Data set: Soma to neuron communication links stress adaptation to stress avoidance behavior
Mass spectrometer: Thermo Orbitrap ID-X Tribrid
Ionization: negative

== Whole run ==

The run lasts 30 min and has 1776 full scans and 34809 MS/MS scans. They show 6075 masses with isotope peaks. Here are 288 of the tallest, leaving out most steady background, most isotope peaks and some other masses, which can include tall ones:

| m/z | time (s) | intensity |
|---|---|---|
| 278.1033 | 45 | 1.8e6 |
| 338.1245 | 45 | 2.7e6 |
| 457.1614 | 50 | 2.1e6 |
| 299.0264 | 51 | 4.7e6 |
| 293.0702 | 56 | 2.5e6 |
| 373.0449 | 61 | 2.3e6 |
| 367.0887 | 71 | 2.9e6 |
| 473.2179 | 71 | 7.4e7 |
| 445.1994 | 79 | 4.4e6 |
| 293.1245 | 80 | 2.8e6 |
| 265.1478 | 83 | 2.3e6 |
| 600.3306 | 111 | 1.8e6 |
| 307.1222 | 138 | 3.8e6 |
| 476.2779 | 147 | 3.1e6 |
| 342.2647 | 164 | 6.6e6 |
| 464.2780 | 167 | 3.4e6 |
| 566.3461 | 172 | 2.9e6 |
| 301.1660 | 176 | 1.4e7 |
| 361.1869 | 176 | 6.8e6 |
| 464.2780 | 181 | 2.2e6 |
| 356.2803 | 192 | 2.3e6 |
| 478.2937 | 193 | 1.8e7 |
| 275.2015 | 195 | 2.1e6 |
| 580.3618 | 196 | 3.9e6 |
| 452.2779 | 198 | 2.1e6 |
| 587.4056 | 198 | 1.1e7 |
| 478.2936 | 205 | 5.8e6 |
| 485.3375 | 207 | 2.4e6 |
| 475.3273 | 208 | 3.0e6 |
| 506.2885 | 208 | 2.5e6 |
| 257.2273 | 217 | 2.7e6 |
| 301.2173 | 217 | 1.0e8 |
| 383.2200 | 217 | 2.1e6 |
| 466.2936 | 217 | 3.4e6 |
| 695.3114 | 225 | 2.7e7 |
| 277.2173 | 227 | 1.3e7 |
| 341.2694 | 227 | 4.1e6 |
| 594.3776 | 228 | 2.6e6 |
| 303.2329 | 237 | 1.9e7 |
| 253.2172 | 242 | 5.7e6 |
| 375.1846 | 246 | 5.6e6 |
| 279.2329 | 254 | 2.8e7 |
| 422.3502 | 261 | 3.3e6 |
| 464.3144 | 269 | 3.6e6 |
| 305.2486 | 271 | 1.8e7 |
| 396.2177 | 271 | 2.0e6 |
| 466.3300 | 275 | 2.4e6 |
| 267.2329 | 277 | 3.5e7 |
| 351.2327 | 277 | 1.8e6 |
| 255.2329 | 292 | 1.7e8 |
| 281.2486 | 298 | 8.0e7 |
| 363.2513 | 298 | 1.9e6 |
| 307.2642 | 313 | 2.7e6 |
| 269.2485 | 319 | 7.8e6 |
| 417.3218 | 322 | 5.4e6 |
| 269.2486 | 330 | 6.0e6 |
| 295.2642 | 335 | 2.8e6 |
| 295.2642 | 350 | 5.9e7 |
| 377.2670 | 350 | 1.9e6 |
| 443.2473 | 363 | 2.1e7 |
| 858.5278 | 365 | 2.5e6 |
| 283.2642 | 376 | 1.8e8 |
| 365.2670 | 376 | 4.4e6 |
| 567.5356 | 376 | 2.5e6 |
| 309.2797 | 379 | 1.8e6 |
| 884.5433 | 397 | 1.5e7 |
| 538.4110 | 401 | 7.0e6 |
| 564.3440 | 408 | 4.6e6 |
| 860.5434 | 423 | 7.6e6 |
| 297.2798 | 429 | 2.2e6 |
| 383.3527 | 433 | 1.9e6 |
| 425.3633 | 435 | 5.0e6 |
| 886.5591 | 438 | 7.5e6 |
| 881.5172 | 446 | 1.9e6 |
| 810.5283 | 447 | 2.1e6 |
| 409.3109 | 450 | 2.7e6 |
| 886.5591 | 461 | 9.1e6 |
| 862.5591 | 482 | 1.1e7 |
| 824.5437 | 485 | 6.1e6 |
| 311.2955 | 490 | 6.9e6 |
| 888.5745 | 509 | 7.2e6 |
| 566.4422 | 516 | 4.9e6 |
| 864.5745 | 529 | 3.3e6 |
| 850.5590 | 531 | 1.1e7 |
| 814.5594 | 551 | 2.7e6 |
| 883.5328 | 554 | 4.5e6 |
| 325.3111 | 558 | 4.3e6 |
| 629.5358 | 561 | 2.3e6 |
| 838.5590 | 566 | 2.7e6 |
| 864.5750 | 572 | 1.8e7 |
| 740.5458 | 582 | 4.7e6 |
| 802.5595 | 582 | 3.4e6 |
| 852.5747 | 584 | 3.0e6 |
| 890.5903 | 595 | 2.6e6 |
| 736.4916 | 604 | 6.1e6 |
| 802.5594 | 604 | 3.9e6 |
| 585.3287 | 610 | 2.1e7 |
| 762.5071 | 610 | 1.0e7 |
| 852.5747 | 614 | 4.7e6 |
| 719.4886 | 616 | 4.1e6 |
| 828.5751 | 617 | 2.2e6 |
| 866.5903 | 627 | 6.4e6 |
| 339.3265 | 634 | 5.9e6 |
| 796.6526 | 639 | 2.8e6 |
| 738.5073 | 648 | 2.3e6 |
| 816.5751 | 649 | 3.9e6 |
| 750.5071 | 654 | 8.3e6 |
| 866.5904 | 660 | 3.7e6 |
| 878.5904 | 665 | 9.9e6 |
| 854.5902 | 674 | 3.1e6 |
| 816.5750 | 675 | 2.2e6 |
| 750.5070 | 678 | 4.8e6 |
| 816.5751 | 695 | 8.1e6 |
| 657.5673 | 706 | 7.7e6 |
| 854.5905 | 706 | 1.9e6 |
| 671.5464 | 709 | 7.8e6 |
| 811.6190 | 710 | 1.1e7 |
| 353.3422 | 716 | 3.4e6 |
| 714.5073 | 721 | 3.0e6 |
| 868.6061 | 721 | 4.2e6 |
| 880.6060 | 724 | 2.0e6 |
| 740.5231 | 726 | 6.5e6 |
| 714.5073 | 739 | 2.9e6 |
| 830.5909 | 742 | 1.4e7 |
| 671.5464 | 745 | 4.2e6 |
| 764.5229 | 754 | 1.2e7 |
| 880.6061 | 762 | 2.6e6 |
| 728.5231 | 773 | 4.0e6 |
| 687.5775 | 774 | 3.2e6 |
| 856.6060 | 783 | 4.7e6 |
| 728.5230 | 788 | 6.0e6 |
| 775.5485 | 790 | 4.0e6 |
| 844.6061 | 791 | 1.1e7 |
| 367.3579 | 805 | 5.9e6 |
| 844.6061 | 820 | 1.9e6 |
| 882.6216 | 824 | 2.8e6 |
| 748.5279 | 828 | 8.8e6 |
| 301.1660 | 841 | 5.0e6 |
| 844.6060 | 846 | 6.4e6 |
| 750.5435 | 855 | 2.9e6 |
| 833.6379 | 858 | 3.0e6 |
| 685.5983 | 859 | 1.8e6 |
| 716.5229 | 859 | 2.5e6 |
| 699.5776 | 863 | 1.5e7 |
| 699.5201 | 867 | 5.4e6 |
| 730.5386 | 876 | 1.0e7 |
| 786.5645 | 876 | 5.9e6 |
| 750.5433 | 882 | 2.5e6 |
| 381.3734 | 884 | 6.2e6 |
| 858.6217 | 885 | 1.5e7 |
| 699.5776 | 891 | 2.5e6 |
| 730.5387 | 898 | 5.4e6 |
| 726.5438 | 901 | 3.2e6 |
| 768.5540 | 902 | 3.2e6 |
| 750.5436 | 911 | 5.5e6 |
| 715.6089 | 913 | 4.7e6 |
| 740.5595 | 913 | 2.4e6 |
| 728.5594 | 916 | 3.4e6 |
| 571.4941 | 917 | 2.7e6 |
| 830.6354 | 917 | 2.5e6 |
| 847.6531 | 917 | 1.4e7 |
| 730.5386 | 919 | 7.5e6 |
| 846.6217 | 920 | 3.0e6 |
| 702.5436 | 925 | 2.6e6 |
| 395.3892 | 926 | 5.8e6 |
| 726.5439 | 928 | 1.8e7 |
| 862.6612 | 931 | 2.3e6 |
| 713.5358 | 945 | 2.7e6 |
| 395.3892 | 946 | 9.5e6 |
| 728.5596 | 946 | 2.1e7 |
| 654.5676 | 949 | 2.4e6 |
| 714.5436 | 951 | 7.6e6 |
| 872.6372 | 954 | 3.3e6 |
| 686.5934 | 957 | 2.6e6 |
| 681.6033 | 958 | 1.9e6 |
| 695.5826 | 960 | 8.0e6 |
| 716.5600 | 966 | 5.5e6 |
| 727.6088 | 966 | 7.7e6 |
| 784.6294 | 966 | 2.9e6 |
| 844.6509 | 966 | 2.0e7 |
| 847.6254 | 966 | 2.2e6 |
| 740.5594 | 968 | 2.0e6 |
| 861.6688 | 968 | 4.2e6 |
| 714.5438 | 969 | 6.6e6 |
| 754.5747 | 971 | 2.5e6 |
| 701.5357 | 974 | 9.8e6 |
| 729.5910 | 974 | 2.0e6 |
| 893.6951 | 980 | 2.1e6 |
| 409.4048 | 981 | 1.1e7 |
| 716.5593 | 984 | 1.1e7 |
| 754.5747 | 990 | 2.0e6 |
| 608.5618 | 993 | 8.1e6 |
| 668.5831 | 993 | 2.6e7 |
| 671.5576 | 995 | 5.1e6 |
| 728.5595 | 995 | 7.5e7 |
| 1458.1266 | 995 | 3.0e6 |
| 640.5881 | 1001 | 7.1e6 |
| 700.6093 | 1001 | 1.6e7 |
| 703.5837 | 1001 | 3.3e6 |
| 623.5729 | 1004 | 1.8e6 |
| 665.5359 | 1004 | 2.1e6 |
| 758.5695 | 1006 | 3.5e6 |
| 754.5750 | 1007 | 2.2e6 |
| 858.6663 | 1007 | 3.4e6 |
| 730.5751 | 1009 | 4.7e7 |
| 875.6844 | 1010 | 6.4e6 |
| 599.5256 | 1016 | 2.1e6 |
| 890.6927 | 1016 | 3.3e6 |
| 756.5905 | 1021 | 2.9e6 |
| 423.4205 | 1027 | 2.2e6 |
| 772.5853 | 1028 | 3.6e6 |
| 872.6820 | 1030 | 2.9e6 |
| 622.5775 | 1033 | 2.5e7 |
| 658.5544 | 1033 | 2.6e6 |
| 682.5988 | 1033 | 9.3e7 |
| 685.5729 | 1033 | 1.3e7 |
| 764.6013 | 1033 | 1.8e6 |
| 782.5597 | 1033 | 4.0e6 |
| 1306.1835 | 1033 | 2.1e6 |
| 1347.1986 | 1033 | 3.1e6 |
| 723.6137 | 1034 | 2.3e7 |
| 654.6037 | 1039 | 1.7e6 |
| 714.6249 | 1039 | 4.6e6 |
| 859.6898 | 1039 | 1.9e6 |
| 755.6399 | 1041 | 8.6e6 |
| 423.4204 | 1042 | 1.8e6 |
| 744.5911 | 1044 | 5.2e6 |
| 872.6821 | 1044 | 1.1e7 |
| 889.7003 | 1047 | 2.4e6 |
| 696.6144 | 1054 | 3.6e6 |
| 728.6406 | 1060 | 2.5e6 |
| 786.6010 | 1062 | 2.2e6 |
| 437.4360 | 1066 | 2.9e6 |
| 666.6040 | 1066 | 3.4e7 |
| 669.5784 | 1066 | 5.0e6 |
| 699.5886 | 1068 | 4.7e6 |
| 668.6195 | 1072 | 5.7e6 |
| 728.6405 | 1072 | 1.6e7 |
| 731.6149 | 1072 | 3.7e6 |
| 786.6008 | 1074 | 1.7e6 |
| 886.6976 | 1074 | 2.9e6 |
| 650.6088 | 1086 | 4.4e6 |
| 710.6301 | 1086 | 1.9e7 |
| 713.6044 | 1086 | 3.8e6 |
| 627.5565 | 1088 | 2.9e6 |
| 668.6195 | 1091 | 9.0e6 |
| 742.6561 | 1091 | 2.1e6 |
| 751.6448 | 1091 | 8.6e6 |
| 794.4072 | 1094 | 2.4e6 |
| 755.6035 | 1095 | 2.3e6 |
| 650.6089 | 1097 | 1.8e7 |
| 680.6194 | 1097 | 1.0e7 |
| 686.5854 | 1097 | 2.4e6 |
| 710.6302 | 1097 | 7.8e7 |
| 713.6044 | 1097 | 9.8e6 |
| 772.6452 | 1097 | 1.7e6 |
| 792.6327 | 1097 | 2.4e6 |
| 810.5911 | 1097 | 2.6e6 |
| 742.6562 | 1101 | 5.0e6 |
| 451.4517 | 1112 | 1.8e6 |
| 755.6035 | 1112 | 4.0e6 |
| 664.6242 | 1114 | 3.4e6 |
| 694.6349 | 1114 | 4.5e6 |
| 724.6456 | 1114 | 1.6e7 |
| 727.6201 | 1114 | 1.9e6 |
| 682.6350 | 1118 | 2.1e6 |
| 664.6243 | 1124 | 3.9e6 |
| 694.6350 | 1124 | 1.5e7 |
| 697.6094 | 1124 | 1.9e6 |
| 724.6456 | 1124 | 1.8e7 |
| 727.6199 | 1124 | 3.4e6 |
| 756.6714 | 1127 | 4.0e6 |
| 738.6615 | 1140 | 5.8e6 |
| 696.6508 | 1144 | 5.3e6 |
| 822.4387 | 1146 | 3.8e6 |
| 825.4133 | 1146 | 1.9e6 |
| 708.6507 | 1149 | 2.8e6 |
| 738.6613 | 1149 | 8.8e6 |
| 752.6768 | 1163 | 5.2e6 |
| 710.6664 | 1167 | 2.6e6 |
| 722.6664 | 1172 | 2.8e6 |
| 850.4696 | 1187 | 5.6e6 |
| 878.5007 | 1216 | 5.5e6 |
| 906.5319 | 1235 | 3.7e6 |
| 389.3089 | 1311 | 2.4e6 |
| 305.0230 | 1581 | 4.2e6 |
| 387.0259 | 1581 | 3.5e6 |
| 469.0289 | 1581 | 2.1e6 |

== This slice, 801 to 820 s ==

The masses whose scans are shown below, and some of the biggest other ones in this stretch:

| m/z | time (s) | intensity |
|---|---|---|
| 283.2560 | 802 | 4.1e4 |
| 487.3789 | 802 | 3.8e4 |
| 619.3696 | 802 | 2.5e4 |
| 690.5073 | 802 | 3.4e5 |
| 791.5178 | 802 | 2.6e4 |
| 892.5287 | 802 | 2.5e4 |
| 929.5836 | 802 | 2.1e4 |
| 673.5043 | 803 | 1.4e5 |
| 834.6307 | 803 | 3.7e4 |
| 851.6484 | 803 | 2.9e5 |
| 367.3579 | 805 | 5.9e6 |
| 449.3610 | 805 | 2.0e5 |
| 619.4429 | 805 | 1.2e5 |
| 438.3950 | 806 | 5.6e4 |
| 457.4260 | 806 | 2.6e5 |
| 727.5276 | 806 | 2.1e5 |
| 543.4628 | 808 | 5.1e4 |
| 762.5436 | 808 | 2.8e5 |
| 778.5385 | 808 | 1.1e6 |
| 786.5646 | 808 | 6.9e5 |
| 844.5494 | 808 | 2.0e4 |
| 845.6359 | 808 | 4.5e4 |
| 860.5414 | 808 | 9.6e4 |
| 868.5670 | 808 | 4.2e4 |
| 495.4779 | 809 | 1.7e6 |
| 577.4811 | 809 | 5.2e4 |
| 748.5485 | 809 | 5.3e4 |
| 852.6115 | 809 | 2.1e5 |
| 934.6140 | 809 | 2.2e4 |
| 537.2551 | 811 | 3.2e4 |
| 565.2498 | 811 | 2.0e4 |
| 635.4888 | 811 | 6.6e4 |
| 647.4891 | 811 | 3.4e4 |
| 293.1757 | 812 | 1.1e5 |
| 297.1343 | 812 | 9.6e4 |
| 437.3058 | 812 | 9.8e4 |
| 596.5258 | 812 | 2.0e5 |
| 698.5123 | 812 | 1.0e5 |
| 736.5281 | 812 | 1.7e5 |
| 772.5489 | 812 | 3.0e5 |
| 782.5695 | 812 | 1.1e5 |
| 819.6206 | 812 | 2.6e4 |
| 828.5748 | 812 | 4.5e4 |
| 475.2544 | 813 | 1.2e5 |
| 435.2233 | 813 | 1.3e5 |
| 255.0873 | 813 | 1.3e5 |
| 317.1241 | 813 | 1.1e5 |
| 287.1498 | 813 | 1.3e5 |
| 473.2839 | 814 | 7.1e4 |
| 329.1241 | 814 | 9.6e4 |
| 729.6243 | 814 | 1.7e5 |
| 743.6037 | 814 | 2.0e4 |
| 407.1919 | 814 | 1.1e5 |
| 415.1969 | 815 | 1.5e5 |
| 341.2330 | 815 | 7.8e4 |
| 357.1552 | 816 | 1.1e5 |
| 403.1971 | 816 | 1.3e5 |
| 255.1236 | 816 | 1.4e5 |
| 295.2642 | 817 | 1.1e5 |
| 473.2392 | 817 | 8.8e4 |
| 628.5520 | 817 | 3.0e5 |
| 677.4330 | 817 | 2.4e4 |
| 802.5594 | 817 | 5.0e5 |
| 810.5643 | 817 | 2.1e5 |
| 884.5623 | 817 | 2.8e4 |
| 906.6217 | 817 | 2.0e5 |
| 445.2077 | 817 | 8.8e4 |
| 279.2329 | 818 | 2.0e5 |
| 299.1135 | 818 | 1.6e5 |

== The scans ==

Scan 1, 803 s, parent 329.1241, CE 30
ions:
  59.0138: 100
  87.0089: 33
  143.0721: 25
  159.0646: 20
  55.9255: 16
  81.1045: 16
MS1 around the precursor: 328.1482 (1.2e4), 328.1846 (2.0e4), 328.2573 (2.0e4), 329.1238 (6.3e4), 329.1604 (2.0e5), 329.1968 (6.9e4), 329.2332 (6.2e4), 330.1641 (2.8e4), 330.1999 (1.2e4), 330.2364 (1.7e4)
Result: Ion formula probably C15H21O8-. A better scan would help confirm this. The spectrum may be mixed.
Peak assignments: 59.0138 = C2H3O2-; 87.0089 = C3H3O3-; 143.0721 = C7H11O3- (loss of C8H10O5)

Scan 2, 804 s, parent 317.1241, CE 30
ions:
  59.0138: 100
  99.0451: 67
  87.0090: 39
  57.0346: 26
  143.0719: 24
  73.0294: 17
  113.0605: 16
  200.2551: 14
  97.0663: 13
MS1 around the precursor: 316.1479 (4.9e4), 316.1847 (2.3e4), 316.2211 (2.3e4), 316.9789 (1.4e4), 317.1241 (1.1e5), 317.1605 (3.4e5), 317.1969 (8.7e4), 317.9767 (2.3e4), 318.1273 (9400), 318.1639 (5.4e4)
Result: Ion formula probably C14H21O8-. The spectrum may be mixed.
Peak assignments: 57.0346 = C3H5O-; 59.0138 = C2H3O2-; 73.0294 = C3H5O2-; 87.0090 = C3H3O3-; 97.0663 = C6H9O-; 99.0451 = C5H7O2-; 113.0605 = C6H9O2-; 143.0719 = C7H11O3- (loss of C7H10O5)

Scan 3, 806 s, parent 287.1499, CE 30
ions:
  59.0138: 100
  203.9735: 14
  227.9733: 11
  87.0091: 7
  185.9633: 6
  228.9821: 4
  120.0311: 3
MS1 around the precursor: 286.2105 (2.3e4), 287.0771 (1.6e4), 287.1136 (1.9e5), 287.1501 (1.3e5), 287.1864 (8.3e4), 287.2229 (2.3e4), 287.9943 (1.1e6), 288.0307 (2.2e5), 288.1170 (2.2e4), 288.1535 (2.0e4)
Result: Ion formula probably C14H23O6-. The spectrum may be mixed.
Peak assignments: 59.0138 = C2H3O2-; 87.0091 = C3H3O3-

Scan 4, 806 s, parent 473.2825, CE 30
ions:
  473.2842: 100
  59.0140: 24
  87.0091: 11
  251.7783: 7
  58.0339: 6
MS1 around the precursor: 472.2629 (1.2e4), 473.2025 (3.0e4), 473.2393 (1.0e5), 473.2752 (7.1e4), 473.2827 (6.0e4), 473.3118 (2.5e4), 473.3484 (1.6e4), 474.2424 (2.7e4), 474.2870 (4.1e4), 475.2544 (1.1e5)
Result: Ion formula probably C29H42ClO3-. This ion alone may not settle the call. The spectrum may be mixed.
Peak assignments: 59.0140 = C2H3O2-; 87.0091 = C3H3O3-; 473.2842 = precursor

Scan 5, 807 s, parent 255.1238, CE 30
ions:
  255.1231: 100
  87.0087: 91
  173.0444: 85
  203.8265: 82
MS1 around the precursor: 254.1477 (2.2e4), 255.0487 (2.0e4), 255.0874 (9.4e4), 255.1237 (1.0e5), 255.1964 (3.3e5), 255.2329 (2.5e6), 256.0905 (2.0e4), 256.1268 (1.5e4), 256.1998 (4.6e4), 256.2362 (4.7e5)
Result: Ion formula probably C13H19O5-. A better scan would help confirm this. The spectrum may be mixed.

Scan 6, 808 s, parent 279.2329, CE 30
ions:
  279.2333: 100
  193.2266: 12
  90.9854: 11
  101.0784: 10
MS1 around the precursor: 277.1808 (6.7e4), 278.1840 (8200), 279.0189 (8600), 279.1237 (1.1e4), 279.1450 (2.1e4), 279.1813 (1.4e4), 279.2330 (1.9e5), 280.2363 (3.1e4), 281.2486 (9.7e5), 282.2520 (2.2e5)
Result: Ion formula probably C18H31O2-. A better scan would help confirm this.

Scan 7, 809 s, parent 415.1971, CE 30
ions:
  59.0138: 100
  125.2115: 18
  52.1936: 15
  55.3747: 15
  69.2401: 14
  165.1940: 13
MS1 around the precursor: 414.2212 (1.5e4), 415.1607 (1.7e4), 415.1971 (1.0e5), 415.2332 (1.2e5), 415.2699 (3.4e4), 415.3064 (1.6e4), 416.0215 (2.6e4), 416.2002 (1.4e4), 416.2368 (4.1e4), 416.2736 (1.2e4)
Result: The ion is C20H31O9-. A better scan would help confirm this. The spectrum may be mixed.
Peak assignments: 59.0138 = C2H3O2-

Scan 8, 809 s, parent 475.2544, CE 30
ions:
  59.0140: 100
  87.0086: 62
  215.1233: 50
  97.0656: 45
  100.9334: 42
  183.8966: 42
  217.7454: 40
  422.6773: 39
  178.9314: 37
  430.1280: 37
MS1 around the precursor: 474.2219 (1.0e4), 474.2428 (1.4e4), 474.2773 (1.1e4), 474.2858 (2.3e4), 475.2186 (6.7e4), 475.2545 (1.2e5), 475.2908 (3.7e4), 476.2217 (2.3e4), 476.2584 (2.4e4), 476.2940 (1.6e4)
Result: The ion is C23H39O10-. A better scan would help confirm this. Some main peaks are unassigned, so the spectrum may be mixed.

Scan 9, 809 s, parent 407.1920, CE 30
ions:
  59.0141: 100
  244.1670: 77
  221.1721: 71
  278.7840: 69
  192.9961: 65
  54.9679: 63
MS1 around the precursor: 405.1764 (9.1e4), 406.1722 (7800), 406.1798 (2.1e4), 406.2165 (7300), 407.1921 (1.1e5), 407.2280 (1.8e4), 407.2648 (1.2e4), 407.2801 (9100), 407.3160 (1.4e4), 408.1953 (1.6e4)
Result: The ion is C18H31O10-. A better scan would help confirm this. Some main peaks are unassigned, so the spectrum may be mixed.

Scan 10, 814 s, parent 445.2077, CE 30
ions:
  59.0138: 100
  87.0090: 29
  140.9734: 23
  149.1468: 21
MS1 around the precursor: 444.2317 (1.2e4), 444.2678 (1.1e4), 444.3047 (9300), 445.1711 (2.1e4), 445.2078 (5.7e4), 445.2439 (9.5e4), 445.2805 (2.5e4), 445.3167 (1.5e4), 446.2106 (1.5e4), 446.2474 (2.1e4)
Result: Ion formula probably C21H33O10-. A better scan would help confirm this. The spectrum may be mixed.
Peak assignments: 59.0138 = C2H3O2-; 87.0090 = C3H3O3-

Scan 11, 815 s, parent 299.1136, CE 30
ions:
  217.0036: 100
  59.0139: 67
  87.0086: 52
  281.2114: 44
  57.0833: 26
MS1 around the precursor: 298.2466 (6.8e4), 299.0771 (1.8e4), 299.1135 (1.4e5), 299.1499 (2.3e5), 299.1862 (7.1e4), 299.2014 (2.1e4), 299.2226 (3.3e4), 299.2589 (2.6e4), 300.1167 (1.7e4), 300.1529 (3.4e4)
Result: The ion is C14H19O7-. A better scan would help confirm this. The spectrum may be mixed.

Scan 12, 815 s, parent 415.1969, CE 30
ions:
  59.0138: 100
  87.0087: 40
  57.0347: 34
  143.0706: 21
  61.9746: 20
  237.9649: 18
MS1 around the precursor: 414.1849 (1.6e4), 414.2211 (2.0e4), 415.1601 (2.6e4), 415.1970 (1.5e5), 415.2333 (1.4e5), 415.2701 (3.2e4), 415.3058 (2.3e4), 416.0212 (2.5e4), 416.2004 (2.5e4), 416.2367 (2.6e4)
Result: Ion formula probably C20H31O9-. The spectrum may be mixed.
Peak assignments: 57.0347 = C3H5O-; 59.0138 = C2H3O2-; 87.0087 = C3H3O3-; 143.0706 = C7H11O3-

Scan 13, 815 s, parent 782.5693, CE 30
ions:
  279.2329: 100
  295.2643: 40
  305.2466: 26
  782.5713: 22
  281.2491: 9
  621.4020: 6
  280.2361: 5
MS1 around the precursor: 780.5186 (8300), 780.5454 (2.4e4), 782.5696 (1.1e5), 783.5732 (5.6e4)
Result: Ion C44H81NO8P-, likely [M-H]- of C44H82NO8P; structure open.
Peak assignments: 279.2329 = C18H31O2-; 281.2491 = C18H33O2-; 295.2643 = C19H35O2-; 782.5713 = precursor

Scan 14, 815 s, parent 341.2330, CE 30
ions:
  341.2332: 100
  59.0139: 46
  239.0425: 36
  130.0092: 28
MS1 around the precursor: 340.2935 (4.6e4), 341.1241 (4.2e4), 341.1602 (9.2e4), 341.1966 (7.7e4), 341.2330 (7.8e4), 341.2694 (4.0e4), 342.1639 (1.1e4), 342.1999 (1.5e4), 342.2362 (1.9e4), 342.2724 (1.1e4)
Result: Ion formula probably C19H33O5-. The spectrum may be mixed.

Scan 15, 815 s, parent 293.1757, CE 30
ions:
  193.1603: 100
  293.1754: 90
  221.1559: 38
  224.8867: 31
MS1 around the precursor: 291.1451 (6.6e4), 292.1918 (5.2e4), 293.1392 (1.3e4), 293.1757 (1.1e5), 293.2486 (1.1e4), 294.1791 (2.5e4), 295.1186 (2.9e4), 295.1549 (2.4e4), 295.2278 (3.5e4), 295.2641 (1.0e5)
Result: Ion C17H25O4-, likely [M-H]- of C17H26O4; structure open. A better scan would help confirm this.
Peak assignments: 193.1603 = C13H21O- (loss of C4H4O3); 293.1754 = precursor

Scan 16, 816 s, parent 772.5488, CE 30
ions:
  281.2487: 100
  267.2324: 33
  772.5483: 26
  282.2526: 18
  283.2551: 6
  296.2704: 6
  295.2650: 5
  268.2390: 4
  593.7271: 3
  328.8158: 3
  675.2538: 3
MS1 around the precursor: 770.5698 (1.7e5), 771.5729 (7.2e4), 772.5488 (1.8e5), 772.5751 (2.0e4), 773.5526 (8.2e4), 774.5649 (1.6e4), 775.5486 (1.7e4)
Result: Ion formula probably C42H79NO9P-.
Peak assignments: 267.2324 = C17H31O2-; 281.2487 = C18H33O2-; 295.2650 = C19H35O2-; 772.5483 = precursor

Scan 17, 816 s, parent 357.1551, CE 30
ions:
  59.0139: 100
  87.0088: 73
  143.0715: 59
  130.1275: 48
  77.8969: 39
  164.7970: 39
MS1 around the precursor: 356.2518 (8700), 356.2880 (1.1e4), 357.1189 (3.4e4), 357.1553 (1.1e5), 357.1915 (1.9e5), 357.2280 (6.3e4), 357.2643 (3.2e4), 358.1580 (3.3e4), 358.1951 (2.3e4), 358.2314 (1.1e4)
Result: Ion formula probably C17H25O8-. The spectrum may be mixed.
Peak assignments: 59.0139 = C2H3O2-; 87.0088 = C3H3O3-; 143.0715 = C7H11O3-

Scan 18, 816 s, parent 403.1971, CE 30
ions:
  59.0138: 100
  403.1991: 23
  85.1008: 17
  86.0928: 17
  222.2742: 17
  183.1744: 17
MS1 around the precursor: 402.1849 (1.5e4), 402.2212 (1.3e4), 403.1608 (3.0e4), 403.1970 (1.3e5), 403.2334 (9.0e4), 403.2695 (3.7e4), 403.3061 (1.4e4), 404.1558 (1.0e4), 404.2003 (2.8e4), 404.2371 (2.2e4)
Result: The ion is C19H31O9-. A better scan would help confirm this. The spectrum may be mixed.
Peak assignments: 59.0138 = C2H3O2-; 403.1991 = precursor

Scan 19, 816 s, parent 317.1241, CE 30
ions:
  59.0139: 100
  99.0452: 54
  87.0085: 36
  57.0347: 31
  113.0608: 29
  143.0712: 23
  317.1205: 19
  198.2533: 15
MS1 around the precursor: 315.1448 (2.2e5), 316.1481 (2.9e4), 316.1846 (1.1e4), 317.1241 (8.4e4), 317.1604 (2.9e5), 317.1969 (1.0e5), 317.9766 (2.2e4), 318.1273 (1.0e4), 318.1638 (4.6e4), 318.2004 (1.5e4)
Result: Ion formula probably C14H21O8-. The spectrum may be mixed.
Peak assignments: 57.0347 = C3H5O-; 59.0139 = C2H3O2-; 87.0085 = C3H3O3-; 99.0452 = C5H7O2-; 113.0608 = C6H9O2-; 143.0712 = C7H11O3- (loss of C7H10O5); 317.1205 = precursor

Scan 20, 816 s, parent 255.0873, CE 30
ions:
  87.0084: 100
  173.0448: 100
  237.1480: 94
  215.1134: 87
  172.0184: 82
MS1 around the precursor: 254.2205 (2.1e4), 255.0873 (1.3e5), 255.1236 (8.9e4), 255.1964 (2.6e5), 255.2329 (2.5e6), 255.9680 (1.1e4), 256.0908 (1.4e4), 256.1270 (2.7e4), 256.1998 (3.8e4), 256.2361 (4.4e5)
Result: Ion formula probably C12H15O6-. The spectrum may be mixed.

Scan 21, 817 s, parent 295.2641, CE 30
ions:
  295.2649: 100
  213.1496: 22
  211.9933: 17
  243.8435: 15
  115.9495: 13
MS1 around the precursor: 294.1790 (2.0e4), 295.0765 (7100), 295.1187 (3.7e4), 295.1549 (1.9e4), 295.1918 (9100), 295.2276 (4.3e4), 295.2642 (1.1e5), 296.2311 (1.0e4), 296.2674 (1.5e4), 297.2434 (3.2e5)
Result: Ion formula probably C19H35O2-. Possibly formed in the source. The spectrum may be mixed.

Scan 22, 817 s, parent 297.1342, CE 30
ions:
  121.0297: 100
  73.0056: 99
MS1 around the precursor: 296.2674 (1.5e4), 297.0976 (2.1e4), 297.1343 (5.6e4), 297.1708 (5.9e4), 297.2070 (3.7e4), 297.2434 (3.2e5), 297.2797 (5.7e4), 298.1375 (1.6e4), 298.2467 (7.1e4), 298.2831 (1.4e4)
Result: Ion formula probably C15H21O6-. A better scan would help confirm this. The spectrum may be mixed.
Peak assignments: 121.0297 = C7H5O2- (loss of C8H16O4)

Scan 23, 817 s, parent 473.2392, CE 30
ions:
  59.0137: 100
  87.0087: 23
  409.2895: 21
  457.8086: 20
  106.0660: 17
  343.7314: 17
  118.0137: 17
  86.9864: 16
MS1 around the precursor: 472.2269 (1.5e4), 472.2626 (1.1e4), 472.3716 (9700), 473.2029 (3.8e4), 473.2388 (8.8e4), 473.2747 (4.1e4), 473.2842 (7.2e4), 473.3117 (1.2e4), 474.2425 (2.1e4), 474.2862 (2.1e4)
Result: Ion formula probably C23H37O10-. A better scan would help confirm this. The spectrum may be mixed.
Peak assignments: 59.0137 = C2H3O2-; 87.0087 = C3H3O3-

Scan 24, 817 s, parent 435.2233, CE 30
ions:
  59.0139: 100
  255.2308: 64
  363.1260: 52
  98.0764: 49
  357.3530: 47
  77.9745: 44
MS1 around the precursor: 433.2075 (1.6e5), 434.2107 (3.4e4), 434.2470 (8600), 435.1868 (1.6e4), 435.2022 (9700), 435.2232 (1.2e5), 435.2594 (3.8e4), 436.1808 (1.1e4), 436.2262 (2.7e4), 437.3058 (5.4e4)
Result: The ion is C20H35O10-. A better scan would help confirm this. Some main peaks are unassigned, so the spectrum may be mixed.

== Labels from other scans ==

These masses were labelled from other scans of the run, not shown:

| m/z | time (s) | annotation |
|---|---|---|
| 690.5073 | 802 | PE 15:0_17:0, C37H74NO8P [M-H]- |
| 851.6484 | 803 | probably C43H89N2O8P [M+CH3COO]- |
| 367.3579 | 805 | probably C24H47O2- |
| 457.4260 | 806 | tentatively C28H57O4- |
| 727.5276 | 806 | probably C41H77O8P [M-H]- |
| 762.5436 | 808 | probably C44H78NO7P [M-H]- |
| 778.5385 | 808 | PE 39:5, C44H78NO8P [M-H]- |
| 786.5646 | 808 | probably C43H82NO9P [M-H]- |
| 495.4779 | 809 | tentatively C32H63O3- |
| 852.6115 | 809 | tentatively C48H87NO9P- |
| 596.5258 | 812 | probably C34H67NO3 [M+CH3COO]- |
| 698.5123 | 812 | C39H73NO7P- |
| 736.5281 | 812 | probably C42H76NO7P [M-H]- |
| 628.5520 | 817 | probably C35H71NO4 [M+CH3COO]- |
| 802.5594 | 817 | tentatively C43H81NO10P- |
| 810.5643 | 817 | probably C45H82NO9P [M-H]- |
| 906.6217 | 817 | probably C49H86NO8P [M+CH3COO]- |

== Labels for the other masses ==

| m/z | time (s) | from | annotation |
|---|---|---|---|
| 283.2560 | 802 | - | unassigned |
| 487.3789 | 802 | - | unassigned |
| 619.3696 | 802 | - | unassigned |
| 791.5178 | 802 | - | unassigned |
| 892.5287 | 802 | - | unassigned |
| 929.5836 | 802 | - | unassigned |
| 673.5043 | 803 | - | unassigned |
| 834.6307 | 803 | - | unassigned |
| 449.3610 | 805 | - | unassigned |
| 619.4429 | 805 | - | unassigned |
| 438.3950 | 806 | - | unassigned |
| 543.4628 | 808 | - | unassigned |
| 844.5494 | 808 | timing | probably [M-H+CH3COONa]- of the molecule that gives 762.5436 (C44H78NO7P) |
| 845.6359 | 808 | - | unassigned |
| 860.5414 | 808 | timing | probably [M-H+CH3COONa]- of the molecule that gives 778.5385 (PE 39:5) |
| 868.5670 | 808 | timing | probably [M-H+CH3COONa]- of the molecule that gives 786.5646 (C43H82NO9P) |
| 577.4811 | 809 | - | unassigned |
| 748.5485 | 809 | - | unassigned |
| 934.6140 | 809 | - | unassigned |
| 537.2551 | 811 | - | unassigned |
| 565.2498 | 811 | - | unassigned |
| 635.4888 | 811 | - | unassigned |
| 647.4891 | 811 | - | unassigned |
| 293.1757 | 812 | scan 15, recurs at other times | probably C17H26O4 [M-H]- (perhaps background, or a peak's tail) |
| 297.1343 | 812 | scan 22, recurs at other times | tentatively C15H21O6- (the spectrum may be mixed) (perhaps background, or a peak's tail) |
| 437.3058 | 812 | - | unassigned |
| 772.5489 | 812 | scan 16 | tentatively C42H79NO9P- |
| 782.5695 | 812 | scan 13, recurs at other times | probably C44H82NO8P [M-H]- (perhaps background, or a peak's tail) |
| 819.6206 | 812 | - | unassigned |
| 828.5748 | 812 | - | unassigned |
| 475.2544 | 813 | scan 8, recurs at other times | probably C23H39O10- (the spectrum may be mixed) (perhaps background, or a peak's tail) |
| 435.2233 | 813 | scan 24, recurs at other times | probably C20H35O10- (the spectrum may be mixed) (perhaps background, or a peak's tail) |
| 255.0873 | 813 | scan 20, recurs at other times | tentatively C12H15O6- (the spectrum may be mixed) (perhaps background, or a peak's tail) |
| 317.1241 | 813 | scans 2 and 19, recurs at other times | tentatively C14H21O8- (the spectrum may be mixed) (perhaps background, or a peak's tail) |
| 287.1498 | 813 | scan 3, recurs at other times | tentatively C14H23O6- (the spectrum may be mixed) (perhaps background, or a peak's tail) |
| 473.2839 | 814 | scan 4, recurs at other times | tentatively C29H42ClO3- (the spectrum may be mixed) (perhaps background, or a peak's tail) |
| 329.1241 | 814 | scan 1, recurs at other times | tentatively C15H21O8- (the spectrum may be mixed) (perhaps background, or a peak's tail) |
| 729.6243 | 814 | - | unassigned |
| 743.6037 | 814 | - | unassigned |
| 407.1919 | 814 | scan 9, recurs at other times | probably C18H31O10- (the spectrum may be mixed) (perhaps background, or a peak's tail) |
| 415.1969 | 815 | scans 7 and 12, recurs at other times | probably C20H31O9- (the spectrum may be mixed) (perhaps background, or a peak's tail) |
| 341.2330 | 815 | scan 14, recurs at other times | tentatively C19H33O5- (the spectrum may be mixed) (perhaps background, or a peak's tail) |
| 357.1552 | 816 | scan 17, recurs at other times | tentatively C17H25O8- (the spectrum may be mixed) (perhaps background, or a peak's tail) |
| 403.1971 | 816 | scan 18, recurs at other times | probably C19H31O9- (the spectrum may be mixed) (perhaps background, or a peak's tail) |
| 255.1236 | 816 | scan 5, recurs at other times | tentatively C13H19O5- (the spectrum may be mixed) (perhaps background, or a peak's tail) |
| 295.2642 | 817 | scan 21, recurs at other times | tentatively C19H35O2- (the spectrum may be mixed) (perhaps background, or a peak's tail) |
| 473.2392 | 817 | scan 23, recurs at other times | tentatively C23H37O10- (the spectrum may be mixed) (perhaps background, or a peak's tail) |
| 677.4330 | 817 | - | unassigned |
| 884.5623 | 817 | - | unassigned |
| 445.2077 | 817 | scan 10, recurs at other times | tentatively C21H33O10- (the spectrum may be mixed) (perhaps background, or a peak's tail) |
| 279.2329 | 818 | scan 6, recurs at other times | tentatively C18H31O2- (perhaps background, or a peak's tail) |
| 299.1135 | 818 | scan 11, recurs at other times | probably C14H19O7- (the spectrum may be mixed) (perhaps background, or a peak's tail) |

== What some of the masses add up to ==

- At 808 s, 2 masses probably come from one molecule, PE 39:5 (C44H78NO8P): 778.5385 [M-H]- and 860.5414 [M-H+CH3COONa]-.
- At 808 s, 2 masses probably come from one molecule, C43H82NO9P: 786.5646 [M-H]- and 868.5670 [M-H+CH3COONa]-.
- At 808 s, 2 masses probably come from one molecule, C44H78NO7P: 762.5436 [M-H]- and 844.5494 [M-H+CH3COONa]-.